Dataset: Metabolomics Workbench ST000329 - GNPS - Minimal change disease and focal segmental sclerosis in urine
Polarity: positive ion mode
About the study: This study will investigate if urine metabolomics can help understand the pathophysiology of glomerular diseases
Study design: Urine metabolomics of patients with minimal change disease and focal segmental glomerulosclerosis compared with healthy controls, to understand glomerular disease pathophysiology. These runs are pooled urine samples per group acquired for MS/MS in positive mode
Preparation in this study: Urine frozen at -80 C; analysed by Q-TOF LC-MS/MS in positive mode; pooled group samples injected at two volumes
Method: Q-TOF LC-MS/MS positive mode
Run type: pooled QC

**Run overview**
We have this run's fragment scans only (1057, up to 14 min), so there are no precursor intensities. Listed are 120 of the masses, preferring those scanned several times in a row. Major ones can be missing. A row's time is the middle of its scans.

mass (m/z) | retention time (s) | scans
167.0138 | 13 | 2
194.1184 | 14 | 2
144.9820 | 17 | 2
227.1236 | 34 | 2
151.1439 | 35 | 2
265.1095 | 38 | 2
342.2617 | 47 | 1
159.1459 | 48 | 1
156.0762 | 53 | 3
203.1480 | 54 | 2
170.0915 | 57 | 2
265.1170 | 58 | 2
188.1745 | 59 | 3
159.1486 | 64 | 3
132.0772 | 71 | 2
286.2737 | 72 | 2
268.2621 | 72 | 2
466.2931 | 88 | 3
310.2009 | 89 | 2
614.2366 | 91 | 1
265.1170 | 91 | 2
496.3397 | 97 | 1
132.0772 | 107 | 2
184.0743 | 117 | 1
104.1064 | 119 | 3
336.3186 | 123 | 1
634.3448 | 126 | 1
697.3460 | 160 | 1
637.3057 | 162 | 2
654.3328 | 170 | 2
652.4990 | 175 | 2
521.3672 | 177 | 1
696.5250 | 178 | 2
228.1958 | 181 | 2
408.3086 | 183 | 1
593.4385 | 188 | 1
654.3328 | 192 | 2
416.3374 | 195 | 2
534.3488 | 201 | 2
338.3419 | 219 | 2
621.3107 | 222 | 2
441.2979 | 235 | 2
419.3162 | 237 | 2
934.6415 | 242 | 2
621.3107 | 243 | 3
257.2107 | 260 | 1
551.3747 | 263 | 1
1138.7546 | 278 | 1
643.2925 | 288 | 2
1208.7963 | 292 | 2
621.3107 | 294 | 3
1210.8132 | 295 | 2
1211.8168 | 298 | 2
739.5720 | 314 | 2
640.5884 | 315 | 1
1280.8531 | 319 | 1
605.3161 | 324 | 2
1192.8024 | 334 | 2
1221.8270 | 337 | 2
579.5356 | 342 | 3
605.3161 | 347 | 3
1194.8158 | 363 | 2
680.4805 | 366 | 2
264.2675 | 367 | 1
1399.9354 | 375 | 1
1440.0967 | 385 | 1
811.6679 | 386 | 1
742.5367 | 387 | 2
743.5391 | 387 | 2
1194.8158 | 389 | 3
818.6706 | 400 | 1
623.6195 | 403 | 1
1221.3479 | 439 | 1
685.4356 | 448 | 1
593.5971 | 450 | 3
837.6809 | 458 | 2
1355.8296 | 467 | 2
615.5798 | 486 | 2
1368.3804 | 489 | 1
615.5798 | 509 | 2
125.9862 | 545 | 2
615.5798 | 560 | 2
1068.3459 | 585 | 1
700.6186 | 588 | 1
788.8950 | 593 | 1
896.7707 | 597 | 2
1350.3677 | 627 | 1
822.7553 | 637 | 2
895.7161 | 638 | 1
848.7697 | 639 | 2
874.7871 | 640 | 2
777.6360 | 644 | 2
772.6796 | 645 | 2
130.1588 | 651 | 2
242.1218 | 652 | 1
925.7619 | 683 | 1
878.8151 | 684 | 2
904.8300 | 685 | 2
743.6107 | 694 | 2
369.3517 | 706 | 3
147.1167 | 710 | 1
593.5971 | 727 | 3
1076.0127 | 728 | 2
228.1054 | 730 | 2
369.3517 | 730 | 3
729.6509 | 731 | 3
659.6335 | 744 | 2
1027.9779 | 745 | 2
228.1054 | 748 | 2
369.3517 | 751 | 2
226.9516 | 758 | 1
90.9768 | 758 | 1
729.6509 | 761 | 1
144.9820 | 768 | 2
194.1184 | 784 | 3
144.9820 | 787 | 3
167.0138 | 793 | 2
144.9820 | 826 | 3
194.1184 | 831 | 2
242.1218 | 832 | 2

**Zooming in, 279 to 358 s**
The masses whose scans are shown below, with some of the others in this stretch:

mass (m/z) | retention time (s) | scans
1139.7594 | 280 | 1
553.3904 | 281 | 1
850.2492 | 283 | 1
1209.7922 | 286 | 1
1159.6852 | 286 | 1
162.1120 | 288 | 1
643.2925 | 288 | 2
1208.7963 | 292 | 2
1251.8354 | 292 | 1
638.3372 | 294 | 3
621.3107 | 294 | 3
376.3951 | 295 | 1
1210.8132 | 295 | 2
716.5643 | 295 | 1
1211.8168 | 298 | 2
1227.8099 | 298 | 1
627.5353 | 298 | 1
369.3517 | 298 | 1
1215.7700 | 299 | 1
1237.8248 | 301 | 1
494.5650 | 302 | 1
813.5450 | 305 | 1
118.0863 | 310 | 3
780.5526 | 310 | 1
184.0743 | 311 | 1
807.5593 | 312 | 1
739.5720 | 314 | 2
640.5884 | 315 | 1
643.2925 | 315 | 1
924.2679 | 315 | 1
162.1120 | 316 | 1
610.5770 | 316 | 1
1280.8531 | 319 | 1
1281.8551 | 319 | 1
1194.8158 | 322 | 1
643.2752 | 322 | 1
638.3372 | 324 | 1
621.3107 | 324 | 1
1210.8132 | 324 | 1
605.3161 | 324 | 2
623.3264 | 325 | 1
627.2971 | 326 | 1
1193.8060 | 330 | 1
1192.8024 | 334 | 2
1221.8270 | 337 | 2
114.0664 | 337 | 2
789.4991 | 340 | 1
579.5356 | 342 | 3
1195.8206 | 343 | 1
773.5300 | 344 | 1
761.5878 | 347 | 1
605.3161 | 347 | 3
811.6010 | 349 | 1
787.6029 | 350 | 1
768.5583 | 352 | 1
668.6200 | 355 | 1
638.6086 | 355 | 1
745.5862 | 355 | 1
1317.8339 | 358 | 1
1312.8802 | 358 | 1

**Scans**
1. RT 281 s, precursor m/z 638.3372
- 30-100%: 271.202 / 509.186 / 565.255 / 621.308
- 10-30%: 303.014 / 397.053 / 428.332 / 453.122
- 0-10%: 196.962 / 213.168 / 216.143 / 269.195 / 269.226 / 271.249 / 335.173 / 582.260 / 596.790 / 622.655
Neutral losses: NH3 to 621.308. No confident formula. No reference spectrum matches.

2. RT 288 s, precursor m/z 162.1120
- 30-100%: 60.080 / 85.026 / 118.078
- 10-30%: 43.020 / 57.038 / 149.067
Composition C7H16NO3+; not identified further. Much of the strong signal is not assigned to this ion.

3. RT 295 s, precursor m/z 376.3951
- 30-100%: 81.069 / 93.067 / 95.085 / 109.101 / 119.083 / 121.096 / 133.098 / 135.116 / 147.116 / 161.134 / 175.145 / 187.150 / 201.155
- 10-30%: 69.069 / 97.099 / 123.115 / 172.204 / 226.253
Low-mass fragments fit 172.204 C11H26N+, 147.116 C11H15+, 135.116 C10H15+, 109.101 C8H13+, 95.085 C7H11+, 69.069 C5H9+. No confident formula. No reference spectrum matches.

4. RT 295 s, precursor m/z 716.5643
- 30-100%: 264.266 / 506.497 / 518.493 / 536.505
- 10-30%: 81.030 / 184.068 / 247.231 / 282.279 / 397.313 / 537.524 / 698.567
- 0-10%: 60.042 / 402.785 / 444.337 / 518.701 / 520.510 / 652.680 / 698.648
Likely the lipid HexCer 34:1;O3 (C40H77NO9, [M+H]+). Confidence 0.75.
Peaks:
264.266 C18H34N+
282.279 C18H36NO+
518.493 C34H64NO2+
520.510 C34H66NO2+
536.505 C34H66NO3+
537.524 C35H69O3+

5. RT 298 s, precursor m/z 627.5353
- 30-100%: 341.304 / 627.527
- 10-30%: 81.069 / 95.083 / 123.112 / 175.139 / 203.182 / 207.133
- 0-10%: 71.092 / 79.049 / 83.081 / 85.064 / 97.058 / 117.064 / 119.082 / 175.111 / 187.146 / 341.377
Tentative composition C41H71O4+.
Peaks:
81.069 C6H9+
85.064 C5H9O+
175.111 C12H15O+
187.146 C14H19+
341.304 C21H41O3+
341.377 C23H49O+
627.527 C41H71O4+ (precursor)

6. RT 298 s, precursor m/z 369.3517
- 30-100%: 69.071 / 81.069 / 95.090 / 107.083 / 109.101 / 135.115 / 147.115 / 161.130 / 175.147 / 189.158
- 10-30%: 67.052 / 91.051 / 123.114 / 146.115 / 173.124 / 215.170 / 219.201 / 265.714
Composition C27H45+; not identified further. A better scan would help confirm this. Much of the strong signal is not assigned to this ion.

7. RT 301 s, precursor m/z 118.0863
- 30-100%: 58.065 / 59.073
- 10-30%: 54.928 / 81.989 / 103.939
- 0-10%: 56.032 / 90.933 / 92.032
Composition C5H12NO2+; not identified further. Confidence 1.00. Class: Carboxylic acids and derivatives.
Peaks:
58.065 C3H8N+ (loss of C2H4O2)

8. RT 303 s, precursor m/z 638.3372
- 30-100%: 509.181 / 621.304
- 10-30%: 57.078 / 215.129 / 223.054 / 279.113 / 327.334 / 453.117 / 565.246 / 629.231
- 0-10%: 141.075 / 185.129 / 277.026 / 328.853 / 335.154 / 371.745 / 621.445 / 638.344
C35H41FN9O2+ fits the precursor's mass; [M+H]+ of C35H40FN9O2. Structure not assigned.
Peaks:
185.129 C9H17N2O2+
453.117 C23H14FN8O2+
509.181 C27H22FN8O2+
565.246 C31H30FN8O2+ (loss of C4H11N)
621.304 C35H38FN8O2+ (loss of NH3)

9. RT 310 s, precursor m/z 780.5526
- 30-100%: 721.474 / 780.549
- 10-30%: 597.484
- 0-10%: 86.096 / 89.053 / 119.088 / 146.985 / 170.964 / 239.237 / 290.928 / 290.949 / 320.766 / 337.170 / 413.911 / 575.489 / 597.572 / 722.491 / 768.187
Likely formula C42H80NO8P ([M+Na]+, ion C42H80NNaO8P+). Confidence 0.75.
Peaks:
86.096 C5H12N+
146.985 C4H4O4P+
239.237 C16H31O+
721.474 C39H71NaO8P+ (loss of C3H9N)
780.549 C42H80NNaO8P+ (precursor)

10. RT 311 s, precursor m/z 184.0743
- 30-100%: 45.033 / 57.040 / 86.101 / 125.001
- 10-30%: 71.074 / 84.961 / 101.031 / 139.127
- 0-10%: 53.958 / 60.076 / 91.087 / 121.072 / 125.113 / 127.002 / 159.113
Composition C5H15NO4P+; not identified further. A better scan would help confirm this.

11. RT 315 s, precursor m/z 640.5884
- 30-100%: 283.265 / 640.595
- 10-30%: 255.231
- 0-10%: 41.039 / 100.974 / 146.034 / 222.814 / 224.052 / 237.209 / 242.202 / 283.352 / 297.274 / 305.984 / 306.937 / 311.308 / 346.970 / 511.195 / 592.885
Composition C39H78NO5+; not identified further. A better scan would help confirm this.

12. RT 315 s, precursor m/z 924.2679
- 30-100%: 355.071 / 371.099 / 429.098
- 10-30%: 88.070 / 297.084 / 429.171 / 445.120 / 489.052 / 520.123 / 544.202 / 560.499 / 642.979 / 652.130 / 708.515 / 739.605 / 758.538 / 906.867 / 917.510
Reads as siloxane background ion. A better scan would help confirm this. Confidence 0.93.

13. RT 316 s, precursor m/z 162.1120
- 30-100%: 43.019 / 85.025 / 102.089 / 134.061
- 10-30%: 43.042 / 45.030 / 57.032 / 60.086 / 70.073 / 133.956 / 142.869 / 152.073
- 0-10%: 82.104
Composition C7H16NO3+; not identified further. Much of the strong signal is not assigned to this ion.

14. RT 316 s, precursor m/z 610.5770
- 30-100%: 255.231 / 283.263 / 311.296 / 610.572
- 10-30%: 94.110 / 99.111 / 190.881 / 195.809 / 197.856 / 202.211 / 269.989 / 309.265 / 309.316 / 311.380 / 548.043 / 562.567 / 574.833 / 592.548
Tentative composition C38H76NO4+.

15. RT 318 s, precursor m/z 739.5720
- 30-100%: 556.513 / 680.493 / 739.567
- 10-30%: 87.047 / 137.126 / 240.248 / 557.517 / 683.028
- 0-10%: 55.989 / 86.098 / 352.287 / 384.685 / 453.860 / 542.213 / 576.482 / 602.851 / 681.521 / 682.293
Likely the lipid SM 35:1;O2 (C40H81N2O6P, [M+Na]+). Confidence 0.75.
Peaks:
680.493 C37H72NNaO6P+ (loss of C3H9N)
681.521 C38H75NaO6P+ (loss of C2H6N2)
739.567 C40H81N2NaO6P+ (precursor)

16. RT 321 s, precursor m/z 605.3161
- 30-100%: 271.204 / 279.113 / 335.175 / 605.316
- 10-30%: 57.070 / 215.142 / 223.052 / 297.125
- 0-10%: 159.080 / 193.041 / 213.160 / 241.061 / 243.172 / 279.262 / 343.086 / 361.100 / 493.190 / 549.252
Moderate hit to Bis (2,4-di-tert-butylphenyl) pentaerythritol diphosphite, CC(C)(C)c1ccc(OP2OCC3(CO2)COP(Oc2ccc(C(C)(C)C)cc2C(C)(C)C)OC3)c(C(C)(C)C)c1; C33H50O6P2 as [M+H]+. The formula is firmer than the structure.
Peaks:
159.080 C11H11O+
215.142 C15H19O+
243.172 C17H23O+
271.204 C19H27O+
605.316 C33H51O6P2+ (precursor)

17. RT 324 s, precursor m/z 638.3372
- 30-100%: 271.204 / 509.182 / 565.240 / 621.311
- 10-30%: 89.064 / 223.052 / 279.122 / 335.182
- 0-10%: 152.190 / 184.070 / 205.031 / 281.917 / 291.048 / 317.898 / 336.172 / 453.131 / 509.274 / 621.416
Neutral losses: NH3 to 621.311. No confident formula. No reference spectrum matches.

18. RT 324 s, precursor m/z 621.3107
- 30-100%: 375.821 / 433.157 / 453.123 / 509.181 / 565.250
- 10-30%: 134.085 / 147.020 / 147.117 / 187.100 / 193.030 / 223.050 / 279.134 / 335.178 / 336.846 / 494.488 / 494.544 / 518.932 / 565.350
Neutral losses: C4H8 to 565.250. Low-mass fragments fit 147.117 C11H15+. No confident formula. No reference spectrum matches.

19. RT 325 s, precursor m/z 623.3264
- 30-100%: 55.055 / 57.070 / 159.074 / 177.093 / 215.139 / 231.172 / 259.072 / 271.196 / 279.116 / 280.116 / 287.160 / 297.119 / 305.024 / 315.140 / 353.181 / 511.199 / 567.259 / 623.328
Neutral losses: C4H8 to 567.259. Low-mass fragments fit 57.070 C4H9+. No confident formula. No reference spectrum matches.

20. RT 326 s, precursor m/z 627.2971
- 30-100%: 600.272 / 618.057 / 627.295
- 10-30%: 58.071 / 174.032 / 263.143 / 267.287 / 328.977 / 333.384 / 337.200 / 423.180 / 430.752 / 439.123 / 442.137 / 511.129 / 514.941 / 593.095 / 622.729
Appears at about the same time as scan 16, and together they fit one molecule, C33H50O6P2, as [M+H]+ there and [M+Na]+ here. So this ion is probably C33H50NaO6P2+.

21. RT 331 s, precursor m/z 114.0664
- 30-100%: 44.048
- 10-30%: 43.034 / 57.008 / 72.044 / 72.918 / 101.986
[M+H]+ of C4H7N3O; best candidate, uncertain: Creatinine, Cn1cc(O)nc1N. Confidence 0.57.
Peaks:
44.048 C2H6N+ (loss of C2H2N2O)
72.044 C3H6NO+ (loss of CH2N2)
Ranked candidates for C4H7N3O [M+H]+:
Creatinine, Cn1cc(O)nc1N 57%
something else 43%

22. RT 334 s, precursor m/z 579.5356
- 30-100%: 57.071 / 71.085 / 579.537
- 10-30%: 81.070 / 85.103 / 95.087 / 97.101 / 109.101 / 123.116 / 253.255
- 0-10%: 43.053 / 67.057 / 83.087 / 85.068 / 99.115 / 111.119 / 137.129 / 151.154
Likely formula C37H72O5 ([M+H-H2O]+, ion C37H71O4+). Confidence 0.84.
Peaks:
43.053 C3H7+
57.071 C4H9+
71.085 C5H11+
81.070 C6H9+
97.101 C7H13+
99.115 C7H15+
109.101 C8H13+
123.116 C9H15+
579.537 C37H71O4+ (precursor)

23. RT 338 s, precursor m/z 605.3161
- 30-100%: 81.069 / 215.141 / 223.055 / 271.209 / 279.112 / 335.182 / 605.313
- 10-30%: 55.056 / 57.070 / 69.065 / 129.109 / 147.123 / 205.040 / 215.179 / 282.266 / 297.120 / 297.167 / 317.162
[M+H]+ of C33H50O6P2; best candidate, uncertain: Bis (2,4-di-tert-butylphenyl) pentaerythritol diphosphite, CC(C)(C)c1ccc(OP2OCC3(CO2)COP(Oc2ccc(C(C)(C)C)cc2C(C)(C)C)OC3)c(C(C)(C)C)c1.

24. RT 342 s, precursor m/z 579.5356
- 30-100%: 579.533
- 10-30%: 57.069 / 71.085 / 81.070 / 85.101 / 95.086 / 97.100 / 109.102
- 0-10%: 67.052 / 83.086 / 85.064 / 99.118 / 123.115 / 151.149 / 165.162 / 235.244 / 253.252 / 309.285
Composition C37H71O4+; not identified further. Confidence 1.00.
Peaks:
57.069 C4H9+
71.085 C5H11+
81.070 C6H9+
83.086 C6H11+
85.064 C5H9O+
85.101 C6H13+
95.086 C7H11+
97.100 C7H13+
109.102 C8H13+
151.149 C11H19+
165.162 C12H21+
253.252 C17H33O+
579.533 C37H71O4+ (precursor)

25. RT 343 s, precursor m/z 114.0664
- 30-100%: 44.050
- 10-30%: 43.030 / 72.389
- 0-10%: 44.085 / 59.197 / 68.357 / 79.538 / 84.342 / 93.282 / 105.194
Likely Creatinine, CN1CC(=O)NC1=N or a close isomer (C4H7N3O, [M+H]+). Confidence 0.71.
Peaks:
44.050 C2H6N+ (loss of C2H2N2O)
Ranked candidates for C4H7N3O [M+H]+:
Creatinine, CN1CC(=O)NC1=N 35%
something else 65%

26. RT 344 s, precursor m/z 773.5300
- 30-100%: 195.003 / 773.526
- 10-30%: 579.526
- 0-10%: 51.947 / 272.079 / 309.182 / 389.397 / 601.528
Likely formula C40H79O10P ([M+Na]+, ion C40H79NaO10P+). Confidence 0.93. Class: Glycerophospholipids.
Peaks:
601.528 C36H74O4P+
773.526 C40H79NaO10P+ (precursor)

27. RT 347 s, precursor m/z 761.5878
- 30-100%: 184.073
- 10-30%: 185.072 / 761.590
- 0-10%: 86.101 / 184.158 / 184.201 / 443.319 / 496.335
Tentative composition C42H83NO8P+. The selected precursor is its M+1 isotope peak. Confidence 0.54.

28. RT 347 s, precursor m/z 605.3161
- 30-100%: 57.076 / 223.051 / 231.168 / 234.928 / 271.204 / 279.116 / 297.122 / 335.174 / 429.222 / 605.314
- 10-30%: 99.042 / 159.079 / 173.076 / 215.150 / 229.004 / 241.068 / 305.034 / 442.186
[M+H]+ of C33H50O6P2; best candidate, uncertain: Bis (2,4-di-tert-butylphenyl) pentaerythritol diphosphite, CC(C)(C)c1ccc(OP2OCC3(CO2)COP(Oc2ccc(C(C)(C)C)cc2C(C)(C)C)OC3)c(C(C)(C)C)c1. Confidence 0.53.
Peaks:
159.079 C11H11O+
271.204 C19H27O+
279.116 C22H15+
605.314 C33H51O6P2+ (precursor)
Ranked candidates for C33H50O6P2 [M+H]+:
Bis (2,4-di-tert-butylphenyl) pentaerythritol diphosphite, CC(C)(C)c1ccc(OP2OCC3(CO2)COP(Oc2ccc(C(C)(C)C)cc2C(C)(C)C)OC3)c(C(C)(C)C)c1 53%
CC(C)(C)c1ccc(C(C)(C)C)c(OP2OCC3(CO2)COP(Oc2cc(C(C)(C)C)ccc2C(C)(C)C)OC3)c1 4%
something else 43%

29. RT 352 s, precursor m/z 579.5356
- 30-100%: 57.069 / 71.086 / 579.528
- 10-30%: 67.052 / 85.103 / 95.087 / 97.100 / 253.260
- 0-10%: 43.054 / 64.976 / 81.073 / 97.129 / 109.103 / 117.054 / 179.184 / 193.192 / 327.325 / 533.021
Tentative composition C37H71O4+. Confidence 0.61.
Peaks:
43.054 C3H7+
57.069 C4H9+
71.086 C5H11+
97.100 C7H13+
117.054 C5H9O3+
327.325 C21H43O2+
579.528 C37H71O4+ (precursor)

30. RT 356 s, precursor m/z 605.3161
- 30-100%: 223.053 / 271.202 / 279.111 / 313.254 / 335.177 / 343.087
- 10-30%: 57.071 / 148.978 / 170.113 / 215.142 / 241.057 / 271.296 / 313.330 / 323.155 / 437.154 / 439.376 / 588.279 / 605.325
Tentative composition C33H51O6P2+.

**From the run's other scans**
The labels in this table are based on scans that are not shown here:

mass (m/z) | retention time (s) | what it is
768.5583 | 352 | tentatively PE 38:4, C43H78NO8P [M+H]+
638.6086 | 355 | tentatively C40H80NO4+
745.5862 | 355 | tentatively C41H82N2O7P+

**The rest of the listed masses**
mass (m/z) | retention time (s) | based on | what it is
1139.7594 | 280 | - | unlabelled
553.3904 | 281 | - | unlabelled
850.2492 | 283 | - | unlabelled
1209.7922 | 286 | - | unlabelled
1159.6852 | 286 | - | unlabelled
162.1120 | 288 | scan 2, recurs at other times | probably C7H16NO3+ (the spectrum may be mixed) (perhaps background, or a peak's tail)
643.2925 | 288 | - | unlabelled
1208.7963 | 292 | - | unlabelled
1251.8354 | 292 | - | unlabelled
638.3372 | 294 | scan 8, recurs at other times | probably C35H40FN9O2 [M+H]+ (perhaps background, or a peak's tail)
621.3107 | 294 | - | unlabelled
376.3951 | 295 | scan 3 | unlabelled
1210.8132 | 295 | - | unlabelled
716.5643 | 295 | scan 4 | likely HexCer 34:1;O3, C40H77NO9 [M+H]+
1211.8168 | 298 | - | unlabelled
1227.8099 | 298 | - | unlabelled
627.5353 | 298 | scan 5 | tentatively C41H71O4+
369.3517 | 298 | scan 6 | probably C27H45+ (the spectrum may be mixed)
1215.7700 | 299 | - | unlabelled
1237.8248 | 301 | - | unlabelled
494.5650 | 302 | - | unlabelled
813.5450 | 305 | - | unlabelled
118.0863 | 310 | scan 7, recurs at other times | C5H12NO2+ (perhaps background, or a peak's tail)
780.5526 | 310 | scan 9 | probably C42H80NO8P [M+Na]+
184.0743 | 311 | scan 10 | probably C5H15NO4P+
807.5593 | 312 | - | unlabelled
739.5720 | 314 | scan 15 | likely SM 35:1;O2, C40H81N2O6P [M+Na]+
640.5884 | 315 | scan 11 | probably C39H78NO5+
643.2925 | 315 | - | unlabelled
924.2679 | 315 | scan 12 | probably a siloxane background ion
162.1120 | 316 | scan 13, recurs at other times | probably C7H16NO3+ (the spectrum may be mixed) (perhaps background, or a peak's tail)
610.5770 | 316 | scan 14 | tentatively C38H76NO4+
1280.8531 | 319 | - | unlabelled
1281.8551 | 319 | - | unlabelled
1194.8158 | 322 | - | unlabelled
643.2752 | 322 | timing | probably [M+K]+ of the molecule that gives 605.3161 (C33H50O6P2), usually a lab contaminant
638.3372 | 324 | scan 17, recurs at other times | unlabelled (perhaps background, or a peak's tail)
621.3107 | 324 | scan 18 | unlabelled
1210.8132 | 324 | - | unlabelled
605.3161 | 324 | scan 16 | tentatively Bis (2,4-di-tert-butylphenyl) pentaerythritol diphosphite or an isomer, C33H50O6P2 [M+H]+, usually a lab contaminant
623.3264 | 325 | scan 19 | unlabelled
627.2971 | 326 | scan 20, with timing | probably [M+Na]+ of the molecule that gives 605.3161 (C33H50O6P2), usually a lab contaminant
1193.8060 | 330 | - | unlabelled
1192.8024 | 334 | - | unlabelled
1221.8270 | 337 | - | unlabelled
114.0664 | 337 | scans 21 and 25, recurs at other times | likely Creatinine or an isomer, C4H7N3O [M+H]+ (perhaps background, or a peak's tail)
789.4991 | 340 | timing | probably [M+K]+ of the molecule that gives 773.5300 (C40H79O10P)
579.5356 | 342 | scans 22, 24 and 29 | probably C37H72O5 [M+H-H2O]+
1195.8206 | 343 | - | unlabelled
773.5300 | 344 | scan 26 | probably C40H79O10P [M+Na]+
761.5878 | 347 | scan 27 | perhaps an isotope peak of C42H83NO8P+
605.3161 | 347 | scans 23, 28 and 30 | tentatively Bis (2,4-di-tert-butylphenyl) pentaerythritol diphosphite, C33H50O6P2 [M+H]+, usually a lab contaminant
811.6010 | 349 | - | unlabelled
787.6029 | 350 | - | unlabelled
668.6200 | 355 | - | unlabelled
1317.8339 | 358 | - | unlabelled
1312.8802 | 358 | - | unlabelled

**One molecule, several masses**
- At 324 s, 3 masses probably come from one molecule, tentatively Bis (2,4-di-tert-butylphenyl) pentaerythritol diphosphite or an isomer (C33H50O6P2), usually a lab contaminant: 605.3161 [M+H]+, 627.2971 [M+Na]+ and 643.2752 [M+K]+.
- At 344 s, 2 masses probably come from one molecule, C40H79O10P: 773.5300 [M+Na]+ and 789.4991 [M+K]+.